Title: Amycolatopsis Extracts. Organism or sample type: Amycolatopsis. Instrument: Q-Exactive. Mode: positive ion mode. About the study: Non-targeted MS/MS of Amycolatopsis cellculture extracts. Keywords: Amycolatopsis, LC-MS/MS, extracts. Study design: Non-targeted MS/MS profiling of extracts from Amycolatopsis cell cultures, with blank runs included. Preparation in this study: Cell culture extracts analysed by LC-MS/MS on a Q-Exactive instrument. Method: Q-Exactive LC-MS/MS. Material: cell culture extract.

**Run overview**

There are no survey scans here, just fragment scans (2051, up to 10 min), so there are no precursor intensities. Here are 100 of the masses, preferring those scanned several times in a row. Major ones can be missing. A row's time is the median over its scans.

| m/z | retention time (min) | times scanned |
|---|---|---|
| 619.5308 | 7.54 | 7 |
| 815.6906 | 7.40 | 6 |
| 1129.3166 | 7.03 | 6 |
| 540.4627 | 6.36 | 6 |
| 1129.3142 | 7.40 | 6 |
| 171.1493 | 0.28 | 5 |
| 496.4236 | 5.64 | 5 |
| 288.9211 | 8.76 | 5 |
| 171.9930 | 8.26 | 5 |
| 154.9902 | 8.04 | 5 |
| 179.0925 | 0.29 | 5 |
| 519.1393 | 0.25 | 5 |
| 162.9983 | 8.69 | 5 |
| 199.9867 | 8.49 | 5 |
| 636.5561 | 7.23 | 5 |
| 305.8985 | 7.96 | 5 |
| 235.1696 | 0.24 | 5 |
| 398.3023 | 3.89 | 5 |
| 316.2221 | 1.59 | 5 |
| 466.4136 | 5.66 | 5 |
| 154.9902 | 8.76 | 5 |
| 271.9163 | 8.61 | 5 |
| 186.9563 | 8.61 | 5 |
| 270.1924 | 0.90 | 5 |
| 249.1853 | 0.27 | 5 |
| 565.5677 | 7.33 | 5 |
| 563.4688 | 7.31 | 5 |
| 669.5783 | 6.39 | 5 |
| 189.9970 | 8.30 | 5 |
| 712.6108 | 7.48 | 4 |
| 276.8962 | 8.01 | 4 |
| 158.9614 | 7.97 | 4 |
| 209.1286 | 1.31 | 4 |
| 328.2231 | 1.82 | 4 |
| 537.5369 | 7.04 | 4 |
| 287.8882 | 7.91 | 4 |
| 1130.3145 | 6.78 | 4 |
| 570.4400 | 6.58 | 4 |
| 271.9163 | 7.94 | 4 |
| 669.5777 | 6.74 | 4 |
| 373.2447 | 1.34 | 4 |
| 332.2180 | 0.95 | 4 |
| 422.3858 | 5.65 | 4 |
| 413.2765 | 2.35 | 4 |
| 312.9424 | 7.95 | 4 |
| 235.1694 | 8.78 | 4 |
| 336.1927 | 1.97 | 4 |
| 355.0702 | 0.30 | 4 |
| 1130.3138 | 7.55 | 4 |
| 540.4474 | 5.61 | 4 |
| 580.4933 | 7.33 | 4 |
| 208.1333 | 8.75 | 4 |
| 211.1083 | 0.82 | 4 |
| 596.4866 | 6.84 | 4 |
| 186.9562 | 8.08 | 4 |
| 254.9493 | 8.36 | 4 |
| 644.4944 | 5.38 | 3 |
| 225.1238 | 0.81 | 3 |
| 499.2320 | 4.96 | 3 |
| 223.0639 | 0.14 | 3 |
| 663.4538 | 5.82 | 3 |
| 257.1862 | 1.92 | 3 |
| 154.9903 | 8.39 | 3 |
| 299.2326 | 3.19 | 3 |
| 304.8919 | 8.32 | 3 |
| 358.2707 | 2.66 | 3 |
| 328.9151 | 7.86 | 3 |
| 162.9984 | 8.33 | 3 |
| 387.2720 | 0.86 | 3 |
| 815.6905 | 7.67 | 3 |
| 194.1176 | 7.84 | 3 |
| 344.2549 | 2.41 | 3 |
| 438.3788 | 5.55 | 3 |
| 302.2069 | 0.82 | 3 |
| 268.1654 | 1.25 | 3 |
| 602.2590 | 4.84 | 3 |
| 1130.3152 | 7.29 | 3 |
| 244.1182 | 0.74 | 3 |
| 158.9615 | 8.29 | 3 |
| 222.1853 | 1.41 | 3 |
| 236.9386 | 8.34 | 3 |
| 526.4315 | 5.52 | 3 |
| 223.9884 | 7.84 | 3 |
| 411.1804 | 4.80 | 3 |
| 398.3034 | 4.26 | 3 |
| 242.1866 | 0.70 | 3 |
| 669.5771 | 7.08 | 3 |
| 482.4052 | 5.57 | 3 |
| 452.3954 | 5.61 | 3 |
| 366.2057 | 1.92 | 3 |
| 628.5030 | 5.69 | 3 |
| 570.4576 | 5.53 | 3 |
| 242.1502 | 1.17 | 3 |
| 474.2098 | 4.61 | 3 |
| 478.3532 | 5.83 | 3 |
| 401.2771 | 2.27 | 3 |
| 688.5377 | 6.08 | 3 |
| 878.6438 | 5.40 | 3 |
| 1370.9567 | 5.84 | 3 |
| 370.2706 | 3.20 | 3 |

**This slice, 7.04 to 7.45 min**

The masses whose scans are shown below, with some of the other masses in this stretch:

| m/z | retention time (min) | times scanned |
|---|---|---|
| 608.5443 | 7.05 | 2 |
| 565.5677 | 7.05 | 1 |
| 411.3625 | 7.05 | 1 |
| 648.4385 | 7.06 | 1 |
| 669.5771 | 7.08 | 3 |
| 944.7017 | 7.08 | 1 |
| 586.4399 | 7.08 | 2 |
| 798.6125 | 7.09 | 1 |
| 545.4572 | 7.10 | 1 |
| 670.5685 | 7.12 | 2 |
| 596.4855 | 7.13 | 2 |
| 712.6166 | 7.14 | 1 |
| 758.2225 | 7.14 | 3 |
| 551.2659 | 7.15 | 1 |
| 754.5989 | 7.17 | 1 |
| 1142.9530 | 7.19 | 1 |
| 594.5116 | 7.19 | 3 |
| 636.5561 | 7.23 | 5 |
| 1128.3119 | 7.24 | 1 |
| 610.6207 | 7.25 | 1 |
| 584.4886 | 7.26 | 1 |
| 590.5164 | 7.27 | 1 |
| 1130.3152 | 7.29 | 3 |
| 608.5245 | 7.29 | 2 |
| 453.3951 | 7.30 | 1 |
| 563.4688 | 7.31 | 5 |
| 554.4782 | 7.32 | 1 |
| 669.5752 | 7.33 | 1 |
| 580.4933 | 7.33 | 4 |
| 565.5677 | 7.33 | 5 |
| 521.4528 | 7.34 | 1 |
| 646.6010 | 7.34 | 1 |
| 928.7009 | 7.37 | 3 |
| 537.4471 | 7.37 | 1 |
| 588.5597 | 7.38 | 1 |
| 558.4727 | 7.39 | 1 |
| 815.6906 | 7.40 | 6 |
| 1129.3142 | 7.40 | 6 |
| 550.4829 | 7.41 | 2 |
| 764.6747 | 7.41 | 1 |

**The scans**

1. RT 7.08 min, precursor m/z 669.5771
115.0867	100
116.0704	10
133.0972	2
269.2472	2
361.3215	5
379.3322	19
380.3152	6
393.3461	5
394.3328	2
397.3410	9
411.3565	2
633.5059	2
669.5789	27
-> Likely formula C39H76N2O6 ([M+H]+, ion C39H77N2O6+).
Peak formulas, by exact mass: 669.5789 precursor; 397.3410 C23H45N2O3+; 393.3461 C24H45N2O2+; 380.3152 C23H42NO3+; 379.3322 C23H43N2O2+; 361.3215 C23H41N2O+; 116.0704 C5H10NO2+; 115.0867 C5H11N2O+
Candidates for C39H76N2O6 [M+H]+, with the chance of each: CCCCCCCCCCCCCCCC(CC(=O)NC(CCCN)C(=O)O)OC(=O)CC(O)CCCCCCCCCCCCC (in silico), p=0.06; CC(C)CCCCCCCCCCCC(O)CC(=O)OC(CCCCCCCCCCCC(C)C)CC(=O)NC(CCCN)C(=O)O (in silico), p=0.04; something else, p=0.90

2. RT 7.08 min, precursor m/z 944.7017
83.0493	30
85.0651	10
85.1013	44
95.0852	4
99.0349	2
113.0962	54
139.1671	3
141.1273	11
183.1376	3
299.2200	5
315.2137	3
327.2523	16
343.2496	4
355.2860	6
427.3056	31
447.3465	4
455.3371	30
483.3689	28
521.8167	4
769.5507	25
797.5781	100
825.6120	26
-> Best ion formula, uncertain: C52H98NO13+.
Peak formulas, by exact mass: 797.5781 C45H81O11+; 769.5507 C43H77O11+; 483.3689 C28H51O6+; 455.3371 C26H47O6+; 427.3056 C24H43O6+; 355.2860 C21H39O4+; 327.2523 C19H35O4+; 141.1273 C9H17O+; 113.0962 C7H13O+; 95.0852 C7H11+; 85.1013 C6H13+; 85.0651 C5H9O+; 83.0493 C5H7O+

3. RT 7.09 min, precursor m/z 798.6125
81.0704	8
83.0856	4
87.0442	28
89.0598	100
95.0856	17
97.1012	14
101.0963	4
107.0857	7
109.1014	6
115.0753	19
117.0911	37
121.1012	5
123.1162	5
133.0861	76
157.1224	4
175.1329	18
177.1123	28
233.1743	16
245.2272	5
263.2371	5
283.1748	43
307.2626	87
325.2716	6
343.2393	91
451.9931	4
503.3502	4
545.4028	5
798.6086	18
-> Small ions: 133.0861 C6H13O3+, 109.1014 C8H13+, 107.0857 C8H11+, 97.1012 C7H13+, 95.0856 C7H11+, 89.0598 C4H9O2+, 87.0442 C4H7O2+, 81.0704 C6H9+. Often a marker: 133.0861 (polyethylene glycol unit), 89.0598 (polyethylene glycol unit); isomers are possible.

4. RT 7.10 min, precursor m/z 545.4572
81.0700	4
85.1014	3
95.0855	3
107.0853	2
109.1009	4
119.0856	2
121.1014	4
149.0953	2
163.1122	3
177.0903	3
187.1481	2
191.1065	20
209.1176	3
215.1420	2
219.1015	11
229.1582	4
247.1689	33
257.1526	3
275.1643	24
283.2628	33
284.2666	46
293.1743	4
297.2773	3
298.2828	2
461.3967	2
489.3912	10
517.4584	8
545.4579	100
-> The ion is C35H61O4+. This scan alone may not settle the call.
Peak formulas, by exact mass: 545.4579 precursor; 293.1743 C17H25O4+; 283.2628 C18H35O2+; 275.1643 C17H23O3+; 257.1526 C17H21O2+; 247.1689 C16H23O2+; 229.1582 C16H21O+; 219.1015 C13H15O3+; 209.1176 C12H17O3+; 191.1065 C12H15O2+; 187.1481 C14H19+; 177.0903 C11H13O2+; 163.1122 C11H15O+; 149.0953 C10H13O+; 121.1014 C9H13+; 119.0856 C9H11+; 109.1009 C8H13+; 107.0853 C8H11+; 95.0855 C7H11+; 85.1014 C6H13+; 81.0700 C6H9+

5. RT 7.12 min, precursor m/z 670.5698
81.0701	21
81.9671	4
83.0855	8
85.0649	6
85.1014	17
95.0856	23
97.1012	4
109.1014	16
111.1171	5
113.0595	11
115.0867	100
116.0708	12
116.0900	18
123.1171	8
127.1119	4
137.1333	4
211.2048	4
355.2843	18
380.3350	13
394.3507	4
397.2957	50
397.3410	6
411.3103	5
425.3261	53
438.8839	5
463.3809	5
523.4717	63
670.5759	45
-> Small ions: 123.1171 C9H15+, 116.0708 C5H10NO2+, 115.0867 C5H11N2O+, 111.1171 C8H15+, 109.1014 C8H13+, 95.0856 C7H11+, 85.1014 C6H13+, 85.0649 C5H9O+, 83.0855 C6H11+, 81.0701 C6H9+.

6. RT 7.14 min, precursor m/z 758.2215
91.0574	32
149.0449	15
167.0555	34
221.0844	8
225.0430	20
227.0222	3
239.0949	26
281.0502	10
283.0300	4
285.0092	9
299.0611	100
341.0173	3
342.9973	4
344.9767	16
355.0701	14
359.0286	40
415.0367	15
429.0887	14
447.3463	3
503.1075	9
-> Likely siloxane background ion.

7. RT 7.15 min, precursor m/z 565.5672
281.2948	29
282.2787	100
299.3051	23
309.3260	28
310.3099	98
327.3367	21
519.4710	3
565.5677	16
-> Likely N-[2-(hexadecanoylamino)ethyl]octadecanamide, CCCCCCCCCCCCCCCCCC(=O)NCCNC(=O)CCCCCCCCCCCCCCC or a close isomer (C36H72N2O2, [M+H]+).
Peak formulas, by exact mass: 565.5677 precursor; 327.3367 C20H43N2O+; 310.3099 C20H40NO+; 309.3260 C20H41N2+; 299.3051 C18H39N2O+; 282.2787 C18H36NO+; 281.2948 C18H37N2+

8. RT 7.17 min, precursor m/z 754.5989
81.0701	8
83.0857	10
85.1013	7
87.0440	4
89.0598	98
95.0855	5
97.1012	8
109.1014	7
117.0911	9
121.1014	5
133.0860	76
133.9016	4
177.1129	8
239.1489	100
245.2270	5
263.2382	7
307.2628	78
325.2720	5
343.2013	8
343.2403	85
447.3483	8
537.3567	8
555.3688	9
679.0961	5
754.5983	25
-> Small ions: 121.1014 C9H13+, 109.1014 C8H13+, 97.1012 C7H13+, 95.0855 C7H11+, 89.0598 C4H9O2+, 85.1013 C6H13+, 83.0857 C6H11+, 81.0701 C6H9+. Often a marker: 89.0598 (polyethylene glycol unit); isomers are possible.

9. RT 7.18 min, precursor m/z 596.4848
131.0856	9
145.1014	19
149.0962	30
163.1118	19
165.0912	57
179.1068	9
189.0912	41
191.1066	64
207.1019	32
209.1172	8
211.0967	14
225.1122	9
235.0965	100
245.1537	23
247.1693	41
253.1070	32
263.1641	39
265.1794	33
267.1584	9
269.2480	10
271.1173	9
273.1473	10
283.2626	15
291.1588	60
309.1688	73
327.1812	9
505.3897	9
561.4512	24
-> Best ion formula, uncertain: C35H66NO6+. This scan alone may not settle the call.
Peak formulas, by exact mass: 561.4512 C35H61O5+ (loss of H2O + NH3); 327.1812 C17H27O6+; 309.1688 C17H25O5+; 291.1588 C17H23O4+; 283.2626 C18H35O2+; 273.1473 C17H21O3+; 271.1173 C13H19O6+; 269.2480 C17H33O2+; 267.1584 C15H23O4+; 265.1794 C16H25O3+; 263.1641 C16H23O3+; 253.1070 C13H17O5+; 247.1693 C16H23O2+; 245.1537 C16H21O2+; 235.0965 C13H15O4+; 225.1122 C12H17O4+; 211.0967 C11H15O4+; 209.1172 C12H17O3+; 207.1019 C12H15O3+; 191.1066 C12H15O2+; 189.0912 C12H13O2+; 179.1068 C11H15O2+; 165.0912 C10H13O2+; 163.1118 C11H15O+; 149.0962 C10H13O+; 145.1014 C11H13+; 131.0856 C10H11+

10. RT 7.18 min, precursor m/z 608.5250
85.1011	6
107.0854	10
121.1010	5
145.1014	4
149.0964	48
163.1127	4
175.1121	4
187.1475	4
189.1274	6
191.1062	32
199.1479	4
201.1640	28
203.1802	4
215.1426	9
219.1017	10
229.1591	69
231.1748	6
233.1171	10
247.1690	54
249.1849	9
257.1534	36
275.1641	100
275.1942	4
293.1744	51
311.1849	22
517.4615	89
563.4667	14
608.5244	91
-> Likely formula C37H66O5 ([M+NH4]+, ion C37H70NO5+).
Peak formulas, by exact mass: 608.5244 precursor; 563.4667 C35H63O5+ (loss of C2H7N); 517.4615 C34H61O3+ (loss of C3H9NO2); 311.1849 C17H27O5+; 293.1744 C17H25O4+; 275.1641 C17H23O3+; 257.1534 C17H21O2+; 249.1849 C16H25O2+; 247.1690 C16H23O2+; 233.1171 C14H17O3+; 231.1748 C16H23O+; 229.1591 C16H21O+; 219.1017 C13H15O3+; 215.1426 C15H19O+; 201.1640 C15H21+; 199.1479 C15H19+; 191.1062 C12H15O2+; 189.1274 C13H17O+; 187.1475 C14H19+; 175.1121 C12H15O+; 149.0964 C10H13O+; 121.1010 C9H13+; 107.0854 C8H11+; 85.1011 C6H13+

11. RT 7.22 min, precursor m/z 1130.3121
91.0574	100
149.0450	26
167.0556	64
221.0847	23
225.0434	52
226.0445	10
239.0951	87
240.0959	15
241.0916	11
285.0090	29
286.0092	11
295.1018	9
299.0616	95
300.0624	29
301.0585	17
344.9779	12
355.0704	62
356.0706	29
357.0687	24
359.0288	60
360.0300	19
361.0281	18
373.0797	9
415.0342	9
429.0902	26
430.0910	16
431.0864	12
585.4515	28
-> Likely siloxane background ion.

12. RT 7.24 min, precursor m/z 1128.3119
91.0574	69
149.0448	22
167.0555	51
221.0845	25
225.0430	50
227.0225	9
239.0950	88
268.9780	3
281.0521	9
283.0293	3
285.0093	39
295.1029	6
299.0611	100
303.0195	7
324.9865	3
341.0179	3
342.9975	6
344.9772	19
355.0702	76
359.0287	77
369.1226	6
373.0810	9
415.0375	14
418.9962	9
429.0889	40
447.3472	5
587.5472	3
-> Likely siloxane background ion.

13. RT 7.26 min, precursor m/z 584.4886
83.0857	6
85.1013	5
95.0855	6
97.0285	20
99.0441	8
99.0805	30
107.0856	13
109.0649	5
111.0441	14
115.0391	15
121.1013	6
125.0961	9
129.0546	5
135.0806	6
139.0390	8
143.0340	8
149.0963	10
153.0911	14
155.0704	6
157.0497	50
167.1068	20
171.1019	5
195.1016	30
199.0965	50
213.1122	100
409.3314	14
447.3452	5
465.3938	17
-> Likely formula C34H62O6 ([M+NH4]+, ion C34H66NO6+).
Peak formulas, by exact mass: 465.3938 C29H53O4+; 409.3314 C25H45O4+; 213.1122 C11H17O4+; 199.0965 C10H15O4+; 195.1016 C11H15O3+; 171.1019 C9H15O3+; 167.1068 C10H15O2+; 157.0497 C7H9O4+; 155.0704 C8H11O3+; 153.0911 C9H13O2+; 149.0963 C10H13O+; 143.0340 C6H7O4+; 139.0390 C7H7O3+; 135.0806 C9H11O+; 129.0546 C6H9O3+; 125.0961 C8H13O+; 121.1013 C9H13+; 115.0391 C5H7O3+; 111.0441 C6H7O2+; 109.0649 C7H9O+; 107.0856 C8H11+; 99.0805 C6H11O+; 99.0441 C5H7O2+; 97.0285 C5H5O2+; 95.0855 C7H11+; 85.1013 C6H13+; 83.0857 C6H11+

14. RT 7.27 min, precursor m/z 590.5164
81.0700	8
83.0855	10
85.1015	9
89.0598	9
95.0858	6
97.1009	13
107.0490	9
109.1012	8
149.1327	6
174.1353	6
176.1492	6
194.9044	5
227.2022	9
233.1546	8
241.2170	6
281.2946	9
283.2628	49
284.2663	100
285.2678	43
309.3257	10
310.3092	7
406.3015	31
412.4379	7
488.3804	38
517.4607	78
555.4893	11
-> Best ion formula, uncertain: C37H68NO4+. This ion alone may not settle the call.

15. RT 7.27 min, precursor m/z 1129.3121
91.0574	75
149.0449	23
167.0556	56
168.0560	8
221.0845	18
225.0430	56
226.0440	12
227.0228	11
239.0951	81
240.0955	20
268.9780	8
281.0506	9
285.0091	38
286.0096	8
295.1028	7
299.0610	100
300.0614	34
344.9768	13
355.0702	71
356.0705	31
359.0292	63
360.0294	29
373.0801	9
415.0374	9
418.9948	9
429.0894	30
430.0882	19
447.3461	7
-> Likely siloxane background ion.

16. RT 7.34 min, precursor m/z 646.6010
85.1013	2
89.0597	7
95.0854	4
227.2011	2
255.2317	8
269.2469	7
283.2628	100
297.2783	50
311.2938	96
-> Ranked ion formulas (unconfirmed): C38H80NO6+ 0.19. Small ions: 89.0597 C4H9O2+.

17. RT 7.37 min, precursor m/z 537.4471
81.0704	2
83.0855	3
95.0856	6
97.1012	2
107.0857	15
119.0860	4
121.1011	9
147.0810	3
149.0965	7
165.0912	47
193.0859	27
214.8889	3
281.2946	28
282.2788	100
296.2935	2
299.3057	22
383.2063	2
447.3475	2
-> Ranked ion formulas (unconfirmed): C28H61N2O7+ 0.75. If right, neutral C28H57NO7, [M+NH4]+. Assuming C28H61N2O7+: assigned product ions: 299.3057 C18H39N2O+, 282.2788 C18H36NO+, 281.2946 C18H37N2+, 193.0859 C11H13O3+, 165.0912 C10H13O2+, 149.0965 C10H13O+, 121.1011 C9H13+, 107.0857 C8H11+, 95.0856 C7H11+.

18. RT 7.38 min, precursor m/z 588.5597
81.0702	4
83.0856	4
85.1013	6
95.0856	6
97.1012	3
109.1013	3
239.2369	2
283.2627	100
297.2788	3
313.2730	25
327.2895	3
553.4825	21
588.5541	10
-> Ranked ion formulas (unconfirmed): C35H74NO5+ 0.41. Small ions: 95.0856 C7H11+, 85.1013 C6H13+.

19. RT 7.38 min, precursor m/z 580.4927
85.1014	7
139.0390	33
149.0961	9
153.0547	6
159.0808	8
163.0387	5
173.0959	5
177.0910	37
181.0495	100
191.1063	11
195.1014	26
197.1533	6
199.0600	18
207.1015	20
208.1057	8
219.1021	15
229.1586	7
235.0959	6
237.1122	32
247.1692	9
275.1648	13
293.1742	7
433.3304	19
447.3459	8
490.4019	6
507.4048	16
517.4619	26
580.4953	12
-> Likely formula C35H62O5 ([M+NH4]+, ion C35H66NO5+).
Peak formulas, by exact mass: 580.4953 precursor; 517.4619 C34H61O3+ (loss of CH5NO2); 507.4048 C31H55O5+ (loss of C4H11N); 293.1742 C17H25O4+; 275.1648 C17H23O3+; 247.1692 C16H23O2+; 237.1122 C13H17O4+; 235.0959 C13H15O4+; 229.1586 C16H21O+; 219.1021 C13H15O3+; 207.1015 C12H15O3+; 199.0600 C9H11O5+; 197.1533 C12H21O2+; 195.1014 C11H15O3+; 191.1063 C12H15O2+; 181.0495 C9H9O4+; 177.0910 C11H13O2+; 173.0959 C12H13O+; 163.0387 C9H7O3+; 159.0808 C11H11O+; 153.0547 C8H9O3+; 149.0961 C10H13O+; 139.0390 C7H7O3+; 85.1014 C6H13+

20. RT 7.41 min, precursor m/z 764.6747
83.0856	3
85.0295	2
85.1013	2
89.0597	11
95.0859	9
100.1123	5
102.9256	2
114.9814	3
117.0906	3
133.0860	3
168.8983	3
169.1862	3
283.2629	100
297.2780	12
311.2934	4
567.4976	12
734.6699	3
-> Small ions: 100.1123 C6H14N+, 95.0859 C7H11+, 89.0597 C4H9O2+.

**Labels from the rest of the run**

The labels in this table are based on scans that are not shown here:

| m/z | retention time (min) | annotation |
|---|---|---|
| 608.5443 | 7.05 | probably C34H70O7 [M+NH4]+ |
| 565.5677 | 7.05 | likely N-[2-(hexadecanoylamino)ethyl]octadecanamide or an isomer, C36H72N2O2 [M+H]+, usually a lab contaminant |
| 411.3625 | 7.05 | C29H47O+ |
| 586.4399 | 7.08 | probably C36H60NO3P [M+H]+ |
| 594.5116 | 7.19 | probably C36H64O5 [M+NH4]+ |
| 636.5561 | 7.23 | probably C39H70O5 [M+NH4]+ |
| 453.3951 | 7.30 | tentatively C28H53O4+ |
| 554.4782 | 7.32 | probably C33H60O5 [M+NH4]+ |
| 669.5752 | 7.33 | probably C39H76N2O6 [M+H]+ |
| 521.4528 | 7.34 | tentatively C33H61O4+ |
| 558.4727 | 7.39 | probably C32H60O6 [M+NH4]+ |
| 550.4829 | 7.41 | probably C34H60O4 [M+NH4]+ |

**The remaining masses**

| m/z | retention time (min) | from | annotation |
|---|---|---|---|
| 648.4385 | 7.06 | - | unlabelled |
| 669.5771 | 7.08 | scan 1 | probably C39H76N2O6 [M+H]+ |
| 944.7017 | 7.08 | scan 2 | tentatively C52H98NO13+ |
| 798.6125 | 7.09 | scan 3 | unlabelled |
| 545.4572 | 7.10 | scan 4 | probably C35H61O4+ |
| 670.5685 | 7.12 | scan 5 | unlabelled |
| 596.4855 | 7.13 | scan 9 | tentatively C35H66NO6+ |
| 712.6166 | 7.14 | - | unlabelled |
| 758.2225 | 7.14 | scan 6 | probably a siloxane background ion |
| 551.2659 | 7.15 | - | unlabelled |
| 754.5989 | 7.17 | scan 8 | unlabelled |
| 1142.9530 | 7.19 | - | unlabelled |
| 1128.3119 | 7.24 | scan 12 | probably a siloxane background ion |
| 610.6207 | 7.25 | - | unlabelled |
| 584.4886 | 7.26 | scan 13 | probably C34H62O6 [M+NH4]+ |
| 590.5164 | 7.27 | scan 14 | tentatively C37H68NO4+ |
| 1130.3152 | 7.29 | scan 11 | probably a siloxane background ion |
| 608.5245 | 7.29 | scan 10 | probably C37H66O5 [M+NH4]+ |
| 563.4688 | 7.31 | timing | probably [M+H]+ of the molecule that gives 580.4933 (C35H62O5) |
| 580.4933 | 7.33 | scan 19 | probably C35H62O5 [M+NH4]+ |
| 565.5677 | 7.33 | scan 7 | likely N-[2-(hexadecanoylamino)ethyl]octadecanamide or an isomer, C36H72N2O2 [M+H]+, usually a lab contaminant |
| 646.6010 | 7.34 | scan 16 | unlabelled |
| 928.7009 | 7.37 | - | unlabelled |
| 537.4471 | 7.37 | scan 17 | unlabelled |
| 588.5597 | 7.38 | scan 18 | unlabelled |
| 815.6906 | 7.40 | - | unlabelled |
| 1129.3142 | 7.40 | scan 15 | probably a siloxane background ion |
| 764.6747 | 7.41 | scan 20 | unlabelled |

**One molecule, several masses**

- At 7.33 min, 2 masses probably come from one molecule, C35H62O5: 580.4933 [M+NH4]+ and 563.4688 [M+H]+.